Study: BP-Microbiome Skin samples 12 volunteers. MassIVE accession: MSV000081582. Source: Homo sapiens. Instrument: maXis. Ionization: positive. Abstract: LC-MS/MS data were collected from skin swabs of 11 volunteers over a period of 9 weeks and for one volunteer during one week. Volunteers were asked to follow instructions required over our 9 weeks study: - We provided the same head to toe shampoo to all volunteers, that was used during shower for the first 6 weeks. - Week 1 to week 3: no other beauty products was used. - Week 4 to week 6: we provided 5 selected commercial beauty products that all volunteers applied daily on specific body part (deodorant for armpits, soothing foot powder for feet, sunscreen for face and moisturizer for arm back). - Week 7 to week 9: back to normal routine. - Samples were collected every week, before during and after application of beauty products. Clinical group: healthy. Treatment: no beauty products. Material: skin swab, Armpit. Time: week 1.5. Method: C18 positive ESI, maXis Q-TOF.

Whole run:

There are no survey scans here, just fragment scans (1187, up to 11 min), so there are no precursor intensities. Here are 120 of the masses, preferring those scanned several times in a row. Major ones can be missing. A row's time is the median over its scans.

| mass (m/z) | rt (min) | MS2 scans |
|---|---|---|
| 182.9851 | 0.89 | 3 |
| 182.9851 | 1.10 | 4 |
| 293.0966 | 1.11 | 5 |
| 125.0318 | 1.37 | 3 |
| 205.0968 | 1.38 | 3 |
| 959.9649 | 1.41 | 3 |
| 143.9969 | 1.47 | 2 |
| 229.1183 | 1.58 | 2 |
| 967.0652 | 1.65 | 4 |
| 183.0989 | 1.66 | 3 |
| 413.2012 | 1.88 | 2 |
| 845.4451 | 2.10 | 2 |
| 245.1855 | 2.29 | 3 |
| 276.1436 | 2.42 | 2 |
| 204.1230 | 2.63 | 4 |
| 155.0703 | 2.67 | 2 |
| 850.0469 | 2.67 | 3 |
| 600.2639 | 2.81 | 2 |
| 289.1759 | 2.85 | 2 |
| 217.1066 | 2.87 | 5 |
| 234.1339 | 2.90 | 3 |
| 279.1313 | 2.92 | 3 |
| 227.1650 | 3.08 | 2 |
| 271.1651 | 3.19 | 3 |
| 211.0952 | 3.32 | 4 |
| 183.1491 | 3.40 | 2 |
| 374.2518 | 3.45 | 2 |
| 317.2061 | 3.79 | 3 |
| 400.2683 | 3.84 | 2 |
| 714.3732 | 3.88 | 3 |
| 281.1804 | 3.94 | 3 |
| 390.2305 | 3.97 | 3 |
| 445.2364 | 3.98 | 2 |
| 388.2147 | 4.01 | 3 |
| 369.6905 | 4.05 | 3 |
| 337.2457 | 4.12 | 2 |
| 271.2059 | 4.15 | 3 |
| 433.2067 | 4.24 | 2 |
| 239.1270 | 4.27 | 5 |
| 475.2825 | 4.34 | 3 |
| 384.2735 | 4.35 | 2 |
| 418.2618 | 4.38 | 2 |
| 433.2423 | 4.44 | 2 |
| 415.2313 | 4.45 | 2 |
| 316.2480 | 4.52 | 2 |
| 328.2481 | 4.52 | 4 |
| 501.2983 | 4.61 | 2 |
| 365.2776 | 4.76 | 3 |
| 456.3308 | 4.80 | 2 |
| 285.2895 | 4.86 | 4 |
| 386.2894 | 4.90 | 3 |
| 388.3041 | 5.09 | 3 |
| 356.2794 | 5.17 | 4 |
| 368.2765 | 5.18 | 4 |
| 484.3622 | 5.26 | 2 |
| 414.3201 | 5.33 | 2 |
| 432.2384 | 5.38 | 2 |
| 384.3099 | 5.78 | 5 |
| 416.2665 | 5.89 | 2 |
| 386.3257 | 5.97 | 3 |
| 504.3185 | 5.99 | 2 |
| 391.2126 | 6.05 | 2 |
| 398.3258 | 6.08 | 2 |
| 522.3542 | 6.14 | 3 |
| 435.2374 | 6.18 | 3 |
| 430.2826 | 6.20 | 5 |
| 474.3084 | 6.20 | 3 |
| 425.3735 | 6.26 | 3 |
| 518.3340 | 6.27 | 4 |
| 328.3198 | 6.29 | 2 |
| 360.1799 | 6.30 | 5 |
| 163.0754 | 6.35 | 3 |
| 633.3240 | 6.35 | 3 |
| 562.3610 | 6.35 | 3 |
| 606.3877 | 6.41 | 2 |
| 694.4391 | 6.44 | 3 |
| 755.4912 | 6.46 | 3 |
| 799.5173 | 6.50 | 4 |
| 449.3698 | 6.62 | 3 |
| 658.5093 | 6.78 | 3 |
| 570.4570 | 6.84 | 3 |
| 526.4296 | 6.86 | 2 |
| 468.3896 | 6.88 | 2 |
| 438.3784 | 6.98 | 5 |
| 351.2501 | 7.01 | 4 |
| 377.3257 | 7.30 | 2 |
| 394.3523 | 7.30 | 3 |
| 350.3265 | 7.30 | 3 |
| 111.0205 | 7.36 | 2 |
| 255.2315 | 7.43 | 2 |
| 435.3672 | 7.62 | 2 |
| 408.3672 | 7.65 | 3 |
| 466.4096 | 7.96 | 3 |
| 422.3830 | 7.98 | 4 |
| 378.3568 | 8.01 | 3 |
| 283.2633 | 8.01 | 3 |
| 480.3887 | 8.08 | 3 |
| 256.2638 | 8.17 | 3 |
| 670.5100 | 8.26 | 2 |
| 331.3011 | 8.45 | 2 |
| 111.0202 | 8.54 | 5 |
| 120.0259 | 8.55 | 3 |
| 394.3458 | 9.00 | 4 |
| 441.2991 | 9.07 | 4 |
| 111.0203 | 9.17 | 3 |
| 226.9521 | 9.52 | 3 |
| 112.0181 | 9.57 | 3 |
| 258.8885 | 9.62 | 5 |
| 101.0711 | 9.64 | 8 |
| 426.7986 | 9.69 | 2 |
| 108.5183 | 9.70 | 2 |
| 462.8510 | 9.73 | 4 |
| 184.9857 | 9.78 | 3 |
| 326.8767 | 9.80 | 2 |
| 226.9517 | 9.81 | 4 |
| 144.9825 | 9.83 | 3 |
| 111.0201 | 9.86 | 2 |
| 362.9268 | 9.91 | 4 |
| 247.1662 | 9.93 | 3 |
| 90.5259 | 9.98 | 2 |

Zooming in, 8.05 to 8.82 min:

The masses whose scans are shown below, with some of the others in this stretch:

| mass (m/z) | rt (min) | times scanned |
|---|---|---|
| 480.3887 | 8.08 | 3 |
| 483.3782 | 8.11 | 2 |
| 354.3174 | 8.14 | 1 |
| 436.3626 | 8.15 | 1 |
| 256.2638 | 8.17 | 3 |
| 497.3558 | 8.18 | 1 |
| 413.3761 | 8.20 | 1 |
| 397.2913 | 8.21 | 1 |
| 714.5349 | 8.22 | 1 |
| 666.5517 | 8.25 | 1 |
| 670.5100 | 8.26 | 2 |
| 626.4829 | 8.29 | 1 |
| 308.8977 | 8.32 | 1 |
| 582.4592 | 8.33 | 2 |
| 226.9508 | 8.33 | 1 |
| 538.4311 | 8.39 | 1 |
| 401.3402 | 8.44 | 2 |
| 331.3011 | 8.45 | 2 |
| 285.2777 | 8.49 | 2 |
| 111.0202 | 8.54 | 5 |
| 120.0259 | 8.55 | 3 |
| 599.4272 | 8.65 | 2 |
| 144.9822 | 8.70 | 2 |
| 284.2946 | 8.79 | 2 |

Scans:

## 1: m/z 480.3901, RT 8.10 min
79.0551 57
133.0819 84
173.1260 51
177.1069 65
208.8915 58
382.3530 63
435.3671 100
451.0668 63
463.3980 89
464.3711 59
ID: Neutral losses: CH3NO to 435.3671. Small ions: 79.0551 C6H7+.

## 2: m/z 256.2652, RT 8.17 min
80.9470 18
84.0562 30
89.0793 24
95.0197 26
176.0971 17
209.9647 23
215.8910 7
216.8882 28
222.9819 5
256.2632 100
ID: Ion formula probably C16H34NO+. A better scan would help confirm this.

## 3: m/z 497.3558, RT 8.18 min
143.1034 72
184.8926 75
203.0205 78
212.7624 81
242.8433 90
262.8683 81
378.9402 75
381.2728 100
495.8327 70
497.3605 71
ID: Ion formula probably C30H50NaO4+. Another ion of the same compound would help confirm this. Some main peaks are unassigned, so the spectrum may be mixed.

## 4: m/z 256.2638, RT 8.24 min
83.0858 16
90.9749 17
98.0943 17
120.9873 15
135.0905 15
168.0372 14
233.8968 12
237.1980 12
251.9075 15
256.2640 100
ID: Ion formula probably C16H34NO+. A better scan would help confirm this. Some main peaks are unassigned, so the spectrum may be mixed.

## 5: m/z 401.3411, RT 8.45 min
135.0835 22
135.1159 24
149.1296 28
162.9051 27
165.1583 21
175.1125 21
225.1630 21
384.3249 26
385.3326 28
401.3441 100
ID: Ion formula probably C27H45O2+. Some main peaks are unassigned, so the spectrum may be mixed.

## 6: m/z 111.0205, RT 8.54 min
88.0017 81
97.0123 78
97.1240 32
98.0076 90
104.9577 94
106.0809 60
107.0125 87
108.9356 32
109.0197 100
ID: Ion formula probably C2H8O3P+. A better scan would help confirm this. Some main peaks are unassigned, so the spectrum may be mixed.

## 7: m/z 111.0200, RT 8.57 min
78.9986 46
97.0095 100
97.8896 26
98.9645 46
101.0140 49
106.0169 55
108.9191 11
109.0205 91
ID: Ion formula probably C2H8O3P+. A better scan would help confirm this. Some main peaks are unassigned, so the spectrum may be mixed.

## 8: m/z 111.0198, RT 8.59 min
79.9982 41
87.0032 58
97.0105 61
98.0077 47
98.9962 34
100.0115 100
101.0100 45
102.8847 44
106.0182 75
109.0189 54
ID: Ion formula probably C2H8O3P+. A better scan would help confirm this. Some main peaks are unassigned, so the spectrum may be mixed.

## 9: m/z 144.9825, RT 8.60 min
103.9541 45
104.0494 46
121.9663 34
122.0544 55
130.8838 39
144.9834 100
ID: Ion formula probably C5H2N2NaS+. A better scan would help confirm this. Some main peaks are unassigned, so the spectrum may be mixed.

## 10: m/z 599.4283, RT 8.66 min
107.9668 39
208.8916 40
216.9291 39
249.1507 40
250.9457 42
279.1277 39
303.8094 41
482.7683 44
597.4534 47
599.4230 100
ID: Ion formula probably C35H60NaO6+. Another ion of the same compound would help confirm this. Some main peaks are unassigned, so the spectrum may be mixed.

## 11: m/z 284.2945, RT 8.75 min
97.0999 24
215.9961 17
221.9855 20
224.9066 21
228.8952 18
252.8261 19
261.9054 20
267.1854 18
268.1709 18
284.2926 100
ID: Ion formula probably C18H38NO+. Some main peaks are unassigned, so the spectrum may be mixed.

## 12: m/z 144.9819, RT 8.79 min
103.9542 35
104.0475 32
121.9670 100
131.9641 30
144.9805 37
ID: Reads as inorganic or metal-containing ion. (p = 0.80)

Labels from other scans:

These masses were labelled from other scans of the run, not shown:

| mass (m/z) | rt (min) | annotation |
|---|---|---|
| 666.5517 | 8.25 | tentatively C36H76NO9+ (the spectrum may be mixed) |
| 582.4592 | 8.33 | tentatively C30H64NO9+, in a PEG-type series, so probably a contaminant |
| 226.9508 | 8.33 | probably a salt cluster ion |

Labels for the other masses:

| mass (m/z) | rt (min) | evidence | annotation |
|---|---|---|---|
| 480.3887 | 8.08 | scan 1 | no label |
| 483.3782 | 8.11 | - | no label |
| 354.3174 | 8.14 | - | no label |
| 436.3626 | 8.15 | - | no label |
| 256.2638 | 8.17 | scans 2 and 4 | tentatively C16H34NO+ |
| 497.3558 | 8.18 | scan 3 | tentatively C30H50NaO4+ (the spectrum may be mixed) |
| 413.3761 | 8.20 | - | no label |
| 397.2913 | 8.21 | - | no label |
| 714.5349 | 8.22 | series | probably an ethoxylated polymer, one of a series 44.026 Da apart in neutral mass |
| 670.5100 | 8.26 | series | probably an ethoxylated polymer, one of a series 44.026 Da apart in neutral mass |
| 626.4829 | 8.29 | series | probably an ethoxylated polymer, one of a series 44.026 Da apart in neutral mass |
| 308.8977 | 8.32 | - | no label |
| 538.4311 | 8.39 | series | probably an ethoxylated polymer, one of a series 44.026 Da apart in neutral mass |
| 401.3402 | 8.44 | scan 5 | tentatively C27H45O2+ (the spectrum may be mixed) |
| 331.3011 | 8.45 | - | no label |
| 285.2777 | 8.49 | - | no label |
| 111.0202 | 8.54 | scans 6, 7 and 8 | tentatively C2H8O3P+ (the spectrum may be mixed) |
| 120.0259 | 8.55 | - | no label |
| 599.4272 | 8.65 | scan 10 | tentatively C35H60NaO6+ (the spectrum may be mixed) |
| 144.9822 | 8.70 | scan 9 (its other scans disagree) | tentatively C5H2N2NaS+ (the spectrum may be mixed) |
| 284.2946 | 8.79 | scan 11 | tentatively C18H38NO+ (the spectrum may be mixed) |